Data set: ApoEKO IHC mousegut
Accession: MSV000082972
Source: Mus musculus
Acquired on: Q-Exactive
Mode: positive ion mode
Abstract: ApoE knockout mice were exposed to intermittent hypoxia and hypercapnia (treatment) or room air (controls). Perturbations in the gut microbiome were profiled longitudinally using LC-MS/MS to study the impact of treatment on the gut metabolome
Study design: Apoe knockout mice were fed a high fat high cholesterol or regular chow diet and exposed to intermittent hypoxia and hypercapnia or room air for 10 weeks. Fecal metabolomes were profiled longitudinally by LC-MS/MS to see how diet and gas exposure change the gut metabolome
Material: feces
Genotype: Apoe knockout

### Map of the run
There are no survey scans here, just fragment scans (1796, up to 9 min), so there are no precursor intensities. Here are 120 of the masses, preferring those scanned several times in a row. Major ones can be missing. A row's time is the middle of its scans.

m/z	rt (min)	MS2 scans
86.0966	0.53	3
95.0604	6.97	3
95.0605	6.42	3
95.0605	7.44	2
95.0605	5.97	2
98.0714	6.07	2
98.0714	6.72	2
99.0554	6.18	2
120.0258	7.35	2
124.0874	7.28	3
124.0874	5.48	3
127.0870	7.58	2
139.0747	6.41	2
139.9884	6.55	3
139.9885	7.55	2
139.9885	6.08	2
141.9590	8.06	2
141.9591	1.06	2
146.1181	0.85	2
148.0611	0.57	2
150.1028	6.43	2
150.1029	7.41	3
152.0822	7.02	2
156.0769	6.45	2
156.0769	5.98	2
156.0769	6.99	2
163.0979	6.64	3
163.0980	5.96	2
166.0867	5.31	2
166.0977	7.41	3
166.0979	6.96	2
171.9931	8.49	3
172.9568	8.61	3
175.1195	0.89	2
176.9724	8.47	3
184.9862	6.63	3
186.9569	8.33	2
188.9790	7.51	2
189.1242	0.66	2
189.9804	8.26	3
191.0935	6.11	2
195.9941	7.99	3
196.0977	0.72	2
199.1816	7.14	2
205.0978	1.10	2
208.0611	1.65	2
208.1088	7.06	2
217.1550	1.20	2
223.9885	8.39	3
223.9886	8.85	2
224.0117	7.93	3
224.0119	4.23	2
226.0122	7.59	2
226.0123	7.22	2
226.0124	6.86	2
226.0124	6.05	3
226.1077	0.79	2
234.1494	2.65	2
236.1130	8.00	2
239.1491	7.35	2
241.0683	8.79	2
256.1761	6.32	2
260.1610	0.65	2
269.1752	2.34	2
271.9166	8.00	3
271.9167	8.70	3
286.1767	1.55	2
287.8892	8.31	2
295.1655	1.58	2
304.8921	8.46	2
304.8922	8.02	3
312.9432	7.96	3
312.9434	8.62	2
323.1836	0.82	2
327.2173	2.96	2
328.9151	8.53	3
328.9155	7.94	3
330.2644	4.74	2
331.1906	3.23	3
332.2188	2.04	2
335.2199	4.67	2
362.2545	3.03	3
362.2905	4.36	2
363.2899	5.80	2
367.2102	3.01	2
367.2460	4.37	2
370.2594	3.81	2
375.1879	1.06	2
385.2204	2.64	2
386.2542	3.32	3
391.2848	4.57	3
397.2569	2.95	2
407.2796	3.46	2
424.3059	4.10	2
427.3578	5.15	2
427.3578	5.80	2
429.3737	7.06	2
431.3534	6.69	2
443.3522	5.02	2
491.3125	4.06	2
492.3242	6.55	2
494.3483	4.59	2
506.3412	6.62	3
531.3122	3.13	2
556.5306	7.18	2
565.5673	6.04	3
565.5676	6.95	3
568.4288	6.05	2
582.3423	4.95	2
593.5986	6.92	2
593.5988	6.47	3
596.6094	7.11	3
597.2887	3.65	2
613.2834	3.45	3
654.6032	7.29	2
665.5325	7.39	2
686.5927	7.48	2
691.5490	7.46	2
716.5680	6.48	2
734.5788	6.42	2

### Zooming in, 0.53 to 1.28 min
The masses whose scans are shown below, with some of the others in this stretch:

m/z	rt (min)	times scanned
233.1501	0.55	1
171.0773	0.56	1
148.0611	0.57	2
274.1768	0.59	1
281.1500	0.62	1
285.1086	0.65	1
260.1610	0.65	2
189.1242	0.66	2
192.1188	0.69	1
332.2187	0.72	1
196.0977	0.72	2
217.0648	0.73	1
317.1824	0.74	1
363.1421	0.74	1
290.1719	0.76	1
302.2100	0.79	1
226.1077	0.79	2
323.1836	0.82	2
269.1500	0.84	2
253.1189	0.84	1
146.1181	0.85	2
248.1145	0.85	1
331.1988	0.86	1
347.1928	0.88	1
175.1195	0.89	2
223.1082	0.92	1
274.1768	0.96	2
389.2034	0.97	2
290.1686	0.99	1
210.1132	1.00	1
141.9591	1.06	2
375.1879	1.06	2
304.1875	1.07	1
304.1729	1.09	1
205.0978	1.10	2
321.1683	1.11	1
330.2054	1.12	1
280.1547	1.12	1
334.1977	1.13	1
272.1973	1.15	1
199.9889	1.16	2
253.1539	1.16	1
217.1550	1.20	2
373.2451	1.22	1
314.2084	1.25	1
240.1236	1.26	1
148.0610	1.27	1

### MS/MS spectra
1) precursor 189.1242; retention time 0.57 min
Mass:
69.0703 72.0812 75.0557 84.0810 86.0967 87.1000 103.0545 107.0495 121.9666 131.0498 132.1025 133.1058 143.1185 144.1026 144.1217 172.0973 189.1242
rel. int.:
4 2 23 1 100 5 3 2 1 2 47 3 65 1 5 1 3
C8H17N2O3+; most likely C8H16N2O3 as [M+H]+. No structure assigned. Class: Carboxylic acids and derivatives.
Annotated peaks: 189.1242: precursor | 143.1185: C7H15N2O+ (CH2O2 lost) | 132.1025: C6H14NO2+ (C2H3NO lost) | 86.0967: C5H12N+ | 75.0557: C2H7N2O+
Ranked candidates for C8H16N2O3 [M+H]+: Gly-Ile, CCC(C)C(NC(=O)CN)C(=O)O, p=15% | Gly-Leu, CC(C)CC(NC(=O)CN)C(=O)O, p=12% | something else, p=73%

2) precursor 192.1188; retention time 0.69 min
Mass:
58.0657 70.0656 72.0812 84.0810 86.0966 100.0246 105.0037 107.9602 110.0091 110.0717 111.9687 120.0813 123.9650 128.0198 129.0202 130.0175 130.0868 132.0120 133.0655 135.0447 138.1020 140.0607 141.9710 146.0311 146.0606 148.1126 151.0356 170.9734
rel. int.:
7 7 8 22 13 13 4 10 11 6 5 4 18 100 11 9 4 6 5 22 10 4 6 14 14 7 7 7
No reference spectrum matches. No formula scored well. By mass alone: 72.0812 C4H10N+, 70.0656 C4H8N+, 58.0657 C3H8N+.

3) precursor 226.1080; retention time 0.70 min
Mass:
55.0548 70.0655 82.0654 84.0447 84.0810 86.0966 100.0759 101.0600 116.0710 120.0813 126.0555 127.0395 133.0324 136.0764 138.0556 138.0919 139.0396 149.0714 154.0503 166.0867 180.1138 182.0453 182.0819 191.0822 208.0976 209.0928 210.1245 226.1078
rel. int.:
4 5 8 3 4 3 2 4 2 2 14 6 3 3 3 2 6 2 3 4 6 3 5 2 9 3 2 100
Composition C11H16NO4+; not identified further.
Annotated peaks: 226.1078: precursor | 208.0976: C11H14NO3+ (H2O lost) | 182.0819: C9H12NO3+ (C2H4O lost) | 182.0453: C8H8NO4+ (C3H8 lost) | 166.0867: C9H12NO2+ (C2H4O2 lost) | 154.0503: C7H8NO3+ (C4H8O lost) | 139.0396: C7H7O3+ (C4H9NO lost) | 138.0919: C8H12NO+ (C3H4O3 lost) | 138.0556: C7H8NO2+ (C4H8O2 lost) | 136.0764: C8H10NO+ (C3H6O3 lost) | 127.0395: C6H7O3+ (C5H9NO lost) | 126.0555: C6H8NO2+ | 120.0813: C8H10N+ | 116.0710: C5H10NO2+ | 101.0600: C5H9O2+ | 100.0759: C5H10NO+ | 86.0966: C5H12N+ | 84.0810: C5H10N+ | 84.0447: C4H6NO+ | 82.0654: C5H8N+ | 70.0655: C4H8N+ | 55.0548: C4H7+

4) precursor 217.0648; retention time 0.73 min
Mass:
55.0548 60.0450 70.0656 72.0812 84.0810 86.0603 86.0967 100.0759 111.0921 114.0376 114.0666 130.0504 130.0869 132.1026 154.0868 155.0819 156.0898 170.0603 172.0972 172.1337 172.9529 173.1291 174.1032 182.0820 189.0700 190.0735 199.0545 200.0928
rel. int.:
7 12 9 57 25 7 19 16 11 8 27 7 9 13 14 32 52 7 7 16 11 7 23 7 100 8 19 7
Tentative composition C8H13N2O3S+.
Annotated peaks: 199.0545: C8H11N2O2S+ (H2O lost) | 189.0700: C7H13N2O2S+ (CO lost) | 155.0819: C7H11N2O2+ (CH2OS lost) | 154.0868: C8H12NO2+ (HNOS lost) | 130.0869: C6H12NO2+ (C2HNOS lost) | 130.0504: C5H8NO3+ (C3H5NS lost) | 114.0376: C5H8NS+ | 111.0921: C6H11N2+ | 100.0759: C5H10NO+ | 86.0967: C5H12N+ | 86.0603: C4H8NO+ | 84.0810: C5H10N+ | 72.0812: C4H10N+ | 70.0656: C4H8N+ | 60.0450: C2H6NO+ | 55.0548: C4H7+

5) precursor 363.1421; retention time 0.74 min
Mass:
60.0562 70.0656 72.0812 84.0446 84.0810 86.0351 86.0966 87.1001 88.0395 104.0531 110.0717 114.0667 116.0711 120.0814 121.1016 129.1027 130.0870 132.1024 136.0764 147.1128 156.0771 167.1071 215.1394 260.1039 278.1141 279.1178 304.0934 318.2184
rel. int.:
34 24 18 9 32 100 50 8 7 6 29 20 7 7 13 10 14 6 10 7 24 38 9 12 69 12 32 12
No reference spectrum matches. Tentative formulas, best first: C15H19N6O5+ 0.26. By mass alone: 156.0771 C6H10N3O2+, 147.1128 C6H15N2O2+, 136.0764 C8H10NO+, 132.1024 C6H14NO2+, 130.0870 C6H12NO2+, 129.1027 C6H13N2O+, 121.1016 C9H13+, 120.0814 C8H10N+, 116.0711 C5H10NO2+, 114.0667 C4H8N3O+, 110.0717 C5H8N3+, 88.0395 C3H6NO2+, 86.0966 C5H12N+, 84.0810 C5H10N+, 84.0446 C4H6NO+, 72.0812 C4H10N+, 70.0656 C4H8N+. Possible markers: 110.0717 (histidine immonium), 86.0966 (leucine or isoleucine immonium), 84.0810 (lysine or pipecolate immonium).

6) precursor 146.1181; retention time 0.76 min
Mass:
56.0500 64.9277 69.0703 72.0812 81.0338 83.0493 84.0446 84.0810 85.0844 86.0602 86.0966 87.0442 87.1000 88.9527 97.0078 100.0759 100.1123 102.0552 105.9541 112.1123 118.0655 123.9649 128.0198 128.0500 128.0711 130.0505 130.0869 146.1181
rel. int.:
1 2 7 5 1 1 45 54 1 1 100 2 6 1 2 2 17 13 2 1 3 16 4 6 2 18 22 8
Composition C7H16NO2+; not identified further.
Annotated peaks: 146.1181: precursor | 130.0869: C6H12NO2+ (CH4 lost) | 102.0552: C4H8NO2+ (C3H8 lost) | 100.1123: C6H14N+ (CH2O2 lost) | 86.0966: C5H12N+ (C2H4O2 lost) | 84.0810: C5H10N+ (C2H6O2 lost) | 84.0446: C4H6NO+ | 72.0812: C4H10N+ (C3H6O2 lost) | 69.0703: C5H9+ (C2H7NO2 lost)

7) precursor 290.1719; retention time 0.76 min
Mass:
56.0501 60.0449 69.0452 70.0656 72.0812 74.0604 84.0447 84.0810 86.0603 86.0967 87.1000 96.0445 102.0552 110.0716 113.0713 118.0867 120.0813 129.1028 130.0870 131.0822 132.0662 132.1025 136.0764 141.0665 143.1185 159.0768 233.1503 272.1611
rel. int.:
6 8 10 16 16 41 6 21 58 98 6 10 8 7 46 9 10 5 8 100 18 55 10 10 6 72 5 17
C12H24N3O5+; most likely C12H23N3O5 as [M+H]+. No structure assigned. Class: Carboxylic acids and derivatives.
Annotated peaks: 272.1611: C12H22N3O4+ (H2O lost) | 233.1503: C10H21N2O4+ (C2H3NO lost) | 159.0768: C6H11N2O3+ | 143.1185: C7H15N2O+ | 141.0665: C6H9N2O2+ | 136.0764: C8H10NO+ | 132.1025: C6H14NO2+ | 132.0662: C5H10NO3+ | 131.0822: C5H11N2O2+ | 130.0870: C6H12NO2+ | 129.1028: C6H13N2O+ | 120.0813: C8H10N+ | 118.0867: C5H12NO2+ | 113.0713: C5H9N2O+ | 110.0716: C5H8N3+ | 102.0552: C4H8NO2+ | 96.0445: C5H6NO+ | 86.0967: C5H12N+ | 86.0603: C4H8NO+ | 84.0810: C5H10N+ | 84.0447: C4H6NO+ | 74.0604: C3H8NO+ | 72.0812: C4H10N+ | 70.0656: C4H8N+ | 69.0452: C3H5N2+ | 60.0449: C2H6NO+ | 56.0501: C3H6N+
Ranked candidates for C12H23N3O5 [M+H]+: Gly-Thr-Leu, CC(C)CC(NC(=O)C(NC(=O)CN)C(C)O)C(=O)O, p=15% | Gly-Thr-Ile, CCC(C)C(NC(=O)C(NC(=O)CN)C(C)O)C(=O)O, p=3% | something else, p=82%

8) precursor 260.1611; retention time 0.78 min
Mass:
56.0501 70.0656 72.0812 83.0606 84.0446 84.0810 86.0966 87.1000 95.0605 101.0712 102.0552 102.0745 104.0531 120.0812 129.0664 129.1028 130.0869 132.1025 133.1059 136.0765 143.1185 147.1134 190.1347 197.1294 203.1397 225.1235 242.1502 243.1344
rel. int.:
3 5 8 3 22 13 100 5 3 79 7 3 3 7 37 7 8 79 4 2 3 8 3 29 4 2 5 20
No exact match. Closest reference: gamma-Glutamylleucine, CC(C)CC(N=C(O)CCC(N)C(=O)O)C(=O)O ([M+H]+ 261.1445), shifted by -0.9840 (+HN -O). Formula C11H21N3O4, [M+H]+. The link is tentative.
Annotated peaks: 243.1344: C11H19N2O4+ (NH3 lost) | 242.1502: C11H20N3O3+ (H2O lost) | 197.1294: C10H17N2O2+ (CH5NO2 lost) | 132.1025: C6H14NO2+ | 129.0664: C5H9N2O2+ | 102.0552: C4H8NO2+ | 101.0712: C4H9N2O+ | 86.0966: C5H12N+ | 84.0446: C4H6NO+ | 83.0606: C4H7N2+ | 56.0501: C3H6N+

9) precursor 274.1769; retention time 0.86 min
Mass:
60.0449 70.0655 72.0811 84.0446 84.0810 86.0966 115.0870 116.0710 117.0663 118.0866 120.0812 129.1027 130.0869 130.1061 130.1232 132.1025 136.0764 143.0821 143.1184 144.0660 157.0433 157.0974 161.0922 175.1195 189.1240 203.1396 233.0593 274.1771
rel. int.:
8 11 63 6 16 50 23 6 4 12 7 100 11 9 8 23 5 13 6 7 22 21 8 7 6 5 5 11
C12H24N3O4+; most likely C12H23N3O4 as [M+H]+. No structure assigned.
Annotated peaks: 274.1771: precursor | 203.1396: C9H19N2O3+ (C3H5NO lost) | 189.1240: C8H17N2O3+ (C4H7NO lost) | 161.0922: C6H13N2O3+ | 157.0974: C7H13N2O2+ | 144.0660: C6H10NO3+ | 143.1184: C7H15N2O+ | 143.0821: C6H11N2O2+ | 136.0764: C8H10NO+ | 132.1025: C6H14NO2+ | 130.1232: C7H16NO+ | 130.0869: C6H12NO2+ | 129.1027: C6H13N2O+ | 120.0812: C8H10N+ | 118.0866: C5H12NO2+ | 117.0663: C4H9N2O2+ | 116.0710: C5H10NO2+ | 115.0870: C5H11N2O+ | 86.0966: C5H12N+ | 84.0810: C5H10N+ | 84.0446: C4H6NO+ | 72.0811: C4H10N+ | 70.0655: C4H8N+ | 60.0449: C2H6NO+
Ranked candidates for C12H23N3O4 [M+H]+: Gly-Val-Val, CC(C)C(NC(=O)C(NC(=O)CN)C(C)C)C(=O)O, p=6% | Ala-Ala-Ile, CCC(C)C(NC(=O)C(C)NC(=O)C(C)N)C(=O)O, p=4% | something else, p=90%

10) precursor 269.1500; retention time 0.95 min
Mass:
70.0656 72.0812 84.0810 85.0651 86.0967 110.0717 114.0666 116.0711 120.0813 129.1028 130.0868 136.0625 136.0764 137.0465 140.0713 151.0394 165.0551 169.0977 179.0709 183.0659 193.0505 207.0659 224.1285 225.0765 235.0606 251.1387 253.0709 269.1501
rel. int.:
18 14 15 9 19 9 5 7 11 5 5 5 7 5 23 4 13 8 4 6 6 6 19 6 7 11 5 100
Tentative composition C13H21N2O4+.
Annotated peaks: 269.1501: precursor | 224.1285: C12H18NO3+ (CH3NO lost) | 183.0659: C9H11O4+ (C4H10N2 lost) | 179.0709: C10H11O3+ (C3H10N2O lost) | 169.0977: C8H13N2O2+ | 165.0551: C9H9O3+ | 151.0394: C8H7O3+ | 140.0713: C7H10NO2+ | 136.0764: C8H10NO+ | 130.0868: C6H12NO2+ | 129.1028: C6H13N2O+ | 120.0813: C8H10N+ | 116.0711: C5H10NO2+ | 86.0967: C5H12N+ | 85.0651: C5H9O+ | 84.0810: C5H10N+ | 72.0812: C4H10N+ | 70.0656: C4H8N+

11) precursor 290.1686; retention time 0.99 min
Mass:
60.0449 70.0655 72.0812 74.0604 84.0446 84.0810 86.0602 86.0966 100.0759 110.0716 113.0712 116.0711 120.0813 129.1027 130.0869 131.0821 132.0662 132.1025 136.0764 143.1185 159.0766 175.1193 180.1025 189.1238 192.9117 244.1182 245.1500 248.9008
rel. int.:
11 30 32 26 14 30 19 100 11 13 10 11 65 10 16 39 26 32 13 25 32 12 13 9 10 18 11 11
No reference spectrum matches. No formula scored well. By mass alone: 132.1025 C6H14NO2+, 120.0813 C8H10N+, 110.0716 C5H8N3+, 86.0966 C5H12N+, 86.0602 C4H8NO+, 84.0810 C5H10N+, 84.0446 C4H6NO+, 74.0604 C3H8NO+, 72.0812 C4H10N+, 70.0655 C4H8N+, 60.0449 C2H6NO+. Possible markers: 120.0813 (phenylalanine immonium), 86.0966 (leucine or isoleucine immonium), 84.0810 (lysine or pipecolate immonium).

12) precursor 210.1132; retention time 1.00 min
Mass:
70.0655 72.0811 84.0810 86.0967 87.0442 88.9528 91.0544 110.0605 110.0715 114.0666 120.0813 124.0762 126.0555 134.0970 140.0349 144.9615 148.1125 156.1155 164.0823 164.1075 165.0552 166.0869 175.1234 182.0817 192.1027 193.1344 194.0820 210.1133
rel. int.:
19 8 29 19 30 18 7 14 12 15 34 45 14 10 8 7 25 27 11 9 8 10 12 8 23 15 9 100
C11H16NO3+; most likely C11H15NO3 as [M+H]+. No structure assigned.
Annotated peaks: 210.1133: precursor | 194.0820: C10H12NO3+ (CH4 lost) | 192.1027: C11H14NO2+ (H2O lost) | 182.0817: C9H12NO3+ (C2H4 lost) | 166.0869: C9H12NO2+ (C2H4O lost) | 165.0552: C9H9O3+ (C2H7N lost) | 164.1075: C10H14NO+ (CH2O2 lost) | 148.1125: C10H14N+ (CH2O3 lost) | 140.0349: C6H6NO3+ (C5H10 lost) | 134.0970: C9H12N+ (C2H4O3 lost) | 126.0555: C6H8NO2+ (C5H8O lost) | 124.0762: C7H10NO+ (C4H6O2 lost) | 120.0813: C8H10N+ (C3H6O3 lost) | 110.0605: C6H8NO+ | 91.0544: C7H7+ | 87.0442: C4H7O2+ | 86.0967: C5H12N+ | 84.0810: C5H10N+ | 72.0811: C4H10N+ | 70.0655: C4H8N+

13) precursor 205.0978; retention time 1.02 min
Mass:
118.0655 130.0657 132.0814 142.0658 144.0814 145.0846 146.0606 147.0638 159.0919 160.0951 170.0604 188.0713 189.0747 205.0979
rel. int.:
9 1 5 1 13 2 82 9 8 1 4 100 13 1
Putatively Tryptophan (C11H12N2O2, [M+H]+): NC(Cc1c[nH]c2ccccc12)C(=O)O Could also be O=C(O)CNCc1c[nH]c2ccccc12. (Organoheterocyclic compounds / Indoles and derivatives).
Annotated peaks: 205.0979: precursor | 188.0713: C11H10NO2+ (NH3 lost) | 170.0604: C11H8NO+ (H2O + NH3 lost) | 159.0919: C10H11N2+ (CH2O2 lost) | 146.0606: C9H8NO+ (C2H5NO lost) | 144.0814: C10H10N+ (CH3NO2 lost) | 142.0658: C10H8N+ (CH5NO2 lost) | 132.0814: C9H10N+ (C2H3NO2 lost) | 130.0657: C9H8N+ (C2H5NO2 lost) | 118.0655: C8H8N+ (C3H5NO2 lost)

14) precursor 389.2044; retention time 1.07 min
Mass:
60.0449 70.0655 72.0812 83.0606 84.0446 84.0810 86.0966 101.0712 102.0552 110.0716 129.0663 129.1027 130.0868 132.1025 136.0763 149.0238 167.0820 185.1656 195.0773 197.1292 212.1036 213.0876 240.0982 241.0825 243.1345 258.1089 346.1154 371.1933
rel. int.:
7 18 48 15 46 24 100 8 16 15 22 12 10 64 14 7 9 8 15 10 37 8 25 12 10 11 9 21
C16H29N4O7+; most likely C16H28N4O7 as [M+H]+. No structure assigned.
Annotated peaks: 371.1933: C16H27N4O6+ (H2O lost) | 258.1089: C10H16N3O5+ | 243.1345: C11H19N2O4+ | 241.0825: C10H13N2O5+ | 240.0982: C10H14N3O4+ | 213.0876: C9H13N2O4+ | 212.1036: C9H14N3O3+ | 197.1292: C10H17N2O2+ | 195.0773: C9H11N2O3+ | 185.1656: C10H21N2O+ | 167.0820: C8H11N2O2+ | 149.0238: C8H5O3+ | 136.0763: C8H10NO+ | 132.1025: C6H14NO2+ | 130.0868: C6H12NO2+ | 129.1027: C6H13N2O+ | 129.0663: C5H9N2O2+ | 110.0716: C5H8N3+ | 102.0552: C4H8NO2+ | 101.0712: C4H9N2O+ | 86.0966: C5H12N+ | 84.0810: C5H10N+ | 84.0446: C4H6NO+ | 83.0606: C4H7N2+ | 72.0812: C4H10N+ | 70.0655: C4H8N+ | 60.0449: C2H6NO+
Ranked candidates for C16H28N4O7 [M+H]+: Gln-Glu-Ile, CCC(C)C(NC(=O)C(CCC(=O)O)NC(=O)C(N)CCC(N)=O)C(=O)O, p=6% | Glu-Gln-Ile, CCC(C)C(NC(=O)C(CCC(N)=O)NC(=O)C(N)CCC(=O)O)C(=O)O, p=4% | something else, p=90%

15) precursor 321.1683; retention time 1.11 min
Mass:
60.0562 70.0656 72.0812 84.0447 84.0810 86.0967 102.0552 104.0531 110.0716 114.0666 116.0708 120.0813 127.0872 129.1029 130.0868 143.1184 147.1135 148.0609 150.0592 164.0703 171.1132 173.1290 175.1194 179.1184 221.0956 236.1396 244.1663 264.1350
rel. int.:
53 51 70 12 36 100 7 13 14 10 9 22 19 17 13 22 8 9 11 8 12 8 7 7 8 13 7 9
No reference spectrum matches. No formula scored well. By mass alone: 173.1290 C8H17N2O2+, 171.1132 C8H15N2O2+, 147.1135 C6H15N2O2+, 143.1184 C7H15N2O+, 130.0868 C6H12NO2+, 129.1029 C6H13N2O+, 127.0872 C6H11N2O+, 120.0813 C8H10N+, 116.0708 C5H10NO2+, 114.0666 C4H8N3O+, 110.0716 C5H8N3+, 102.0552 C4H8NO2+, 86.0967 C5H12N+, 84.0810 C5H10N+, 84.0447 C4H6NO+, 72.0812 C4H10N+, 70.0656 C4H8N+. Possible markers: 120.0813 (phenylalanine immonium), 86.0967 (leucine or isoleucine immonium), 84.0810 (lysine or pipecolate immonium).

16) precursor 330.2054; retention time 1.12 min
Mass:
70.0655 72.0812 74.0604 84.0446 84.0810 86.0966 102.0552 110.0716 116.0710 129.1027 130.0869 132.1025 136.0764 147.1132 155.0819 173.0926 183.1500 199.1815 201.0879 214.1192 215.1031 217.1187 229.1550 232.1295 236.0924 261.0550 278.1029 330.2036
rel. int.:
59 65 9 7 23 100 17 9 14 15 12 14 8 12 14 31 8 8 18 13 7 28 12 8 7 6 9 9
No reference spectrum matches. No formula scored well. By mass alone: 136.0764 C8H10NO+, 132.1025 C6H14NO2+, 130.0869 C6H12NO2+, 129.1027 C6H13N2O+, 116.0710 C5H10NO2+, 110.0716 C5H8N3+, 102.0552 C4H8NO2+, 86.0966 C5H12N+, 84.0810 C5H10N+, 84.0446 C4H6NO+, 74.0604 C3H8NO+, 72.0812 C4H10N+, 70.0655 C4H8N+. Possible markers: 86.0966 (leucine or isoleucine immonium), 84.0810 (lysine or pipecolate immonium), 70.0655 (proline immonium).

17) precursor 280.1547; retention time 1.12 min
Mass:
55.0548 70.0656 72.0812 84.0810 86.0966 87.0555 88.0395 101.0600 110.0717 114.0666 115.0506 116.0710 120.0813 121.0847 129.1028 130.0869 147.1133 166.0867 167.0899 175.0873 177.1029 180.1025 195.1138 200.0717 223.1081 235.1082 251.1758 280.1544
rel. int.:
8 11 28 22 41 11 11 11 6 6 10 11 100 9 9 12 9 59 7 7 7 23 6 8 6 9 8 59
Tentative composition C15H22NO4+.
Annotated peaks: 280.1544: precursor | 200.0717: C12H10NO2+ | 180.1025: C10H14NO2+ | 166.0867: C9H12NO2+ | 130.0869: C6H12NO2+ | 120.0813: C8H10N+ | 116.0710: C5H10NO2+ | 101.0600: C5H9O2+ | 88.0395: C3H6NO2+ | 86.0966: C5H12N+ | 84.0810: C5H10N+ | 72.0812: C4H10N+ | 70.0656: C4H8N+ | 55.0548: C4H7+

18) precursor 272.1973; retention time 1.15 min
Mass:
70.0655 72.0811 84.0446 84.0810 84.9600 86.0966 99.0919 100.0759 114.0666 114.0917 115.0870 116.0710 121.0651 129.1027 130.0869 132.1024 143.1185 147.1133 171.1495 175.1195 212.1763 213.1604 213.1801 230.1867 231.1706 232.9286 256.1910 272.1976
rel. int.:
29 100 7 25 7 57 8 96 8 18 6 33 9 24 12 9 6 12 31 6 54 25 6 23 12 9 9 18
Tentatively N-[4-[3-acetamidopropyl(acetyl)amino]butyl]acetamide, CC(=O)NCCCCN(CCCNC(C)=O)C(C)=O (C13H25N3O3, [M+H]+).
Annotated peaks: 272.1976: precursor | 231.1706: C11H23N2O3+ (C2H3N lost) | 230.1867: C11H24N3O2+ (C2H2O lost) | 213.1604: C11H21N2O2+ (C2H5NO lost) | 212.1763: C11H22N3O+ (C2H4O2 lost) | 171.1495: C9H19N2O+ | 147.1133: C6H15N2O2+ | 143.1185: C7H15N2O+ | 132.1024: C6H14NO2+ | 130.0869: C6H12NO2+ | 129.1027: C6H13N2O+ | 121.0651: C8H9O+ | 116.0710: C5H10NO2+ | 115.0870: C5H11N2O+ | 114.0917: C6H12NO+ | 114.0666: C4H8N3O+ | 100.0759: C5H10NO+ | 99.0919: C5H11N2+ | 86.0966: C5H12N+ | 84.0810: C5H10N+ | 84.0446: C4H6NO+ | 72.0811: C4H10N+ | 70.0655: C4H8N+
Ranked candidates for C13H25N3O3 [M+H]+: N-[4-[3-acetamidopropyl(acetyl)amino]butyl]acetamide, CC(=O)NCCCCN(CCCNC(C)=O)C(C)=O, p=52% | something else, p=48%

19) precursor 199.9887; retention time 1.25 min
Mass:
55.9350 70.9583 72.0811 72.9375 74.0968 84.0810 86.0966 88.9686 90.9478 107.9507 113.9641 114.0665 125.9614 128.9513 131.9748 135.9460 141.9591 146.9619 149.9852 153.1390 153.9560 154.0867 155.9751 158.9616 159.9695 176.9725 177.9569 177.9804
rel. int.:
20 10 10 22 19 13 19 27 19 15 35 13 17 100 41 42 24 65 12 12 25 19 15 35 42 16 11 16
Likely inorganic or metal-containing ion.

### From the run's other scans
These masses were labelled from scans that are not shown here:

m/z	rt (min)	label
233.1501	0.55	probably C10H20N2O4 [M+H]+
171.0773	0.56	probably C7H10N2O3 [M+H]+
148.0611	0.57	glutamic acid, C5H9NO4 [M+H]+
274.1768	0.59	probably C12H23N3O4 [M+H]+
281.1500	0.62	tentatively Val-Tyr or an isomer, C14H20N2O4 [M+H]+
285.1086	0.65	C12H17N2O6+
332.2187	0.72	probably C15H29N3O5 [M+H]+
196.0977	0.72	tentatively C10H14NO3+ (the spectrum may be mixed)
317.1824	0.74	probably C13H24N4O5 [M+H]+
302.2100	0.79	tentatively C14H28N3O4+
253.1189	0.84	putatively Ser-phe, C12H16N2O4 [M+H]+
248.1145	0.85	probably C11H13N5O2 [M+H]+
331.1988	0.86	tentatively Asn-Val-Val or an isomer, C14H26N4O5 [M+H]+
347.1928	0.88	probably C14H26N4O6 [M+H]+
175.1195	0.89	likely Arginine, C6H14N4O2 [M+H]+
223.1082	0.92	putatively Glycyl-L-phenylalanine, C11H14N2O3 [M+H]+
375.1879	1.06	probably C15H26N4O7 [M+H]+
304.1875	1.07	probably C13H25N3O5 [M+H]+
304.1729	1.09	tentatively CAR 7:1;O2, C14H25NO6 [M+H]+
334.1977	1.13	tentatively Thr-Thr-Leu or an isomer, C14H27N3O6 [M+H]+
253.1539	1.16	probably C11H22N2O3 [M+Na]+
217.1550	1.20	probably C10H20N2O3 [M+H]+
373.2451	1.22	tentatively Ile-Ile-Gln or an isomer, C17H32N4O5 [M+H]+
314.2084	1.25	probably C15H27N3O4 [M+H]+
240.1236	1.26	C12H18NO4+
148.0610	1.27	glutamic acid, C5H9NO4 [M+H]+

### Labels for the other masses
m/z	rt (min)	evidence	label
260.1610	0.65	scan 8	probably C11H21N3O4 [M+H]+
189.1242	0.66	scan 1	probably C8H16N2O3 [M+H]+
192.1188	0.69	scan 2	unlabelled
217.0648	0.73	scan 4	tentatively C8H13N2O3S+
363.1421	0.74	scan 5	unlabelled
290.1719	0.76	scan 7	probably C12H23N3O5 [M+H]+
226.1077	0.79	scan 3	C11H16NO4+
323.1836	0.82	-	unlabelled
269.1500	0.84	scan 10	tentatively C13H21N2O4+
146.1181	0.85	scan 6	C7H16NO2+
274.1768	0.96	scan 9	probably C12H23N3O4 [M+H]+
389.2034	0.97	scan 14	probably C16H28N4O7 [M+H]+
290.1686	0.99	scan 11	unlabelled
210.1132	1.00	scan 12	probably C11H15NO3 [M+H]+
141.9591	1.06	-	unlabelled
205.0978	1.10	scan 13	putatively Tryptophan or an isomer, C11H12N2O2 [M+H]+
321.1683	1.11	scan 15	unlabelled
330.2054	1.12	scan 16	unlabelled
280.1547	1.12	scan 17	tentatively C15H22NO4+
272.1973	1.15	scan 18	tentatively N-[4-[3-acetamidopropyl(acetyl)amino]butyl]acetamide, C13H25N3O3 [M+H]+
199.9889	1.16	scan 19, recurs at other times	probably an inorganic or metal-containing ion (perhaps background, or a peak's tail)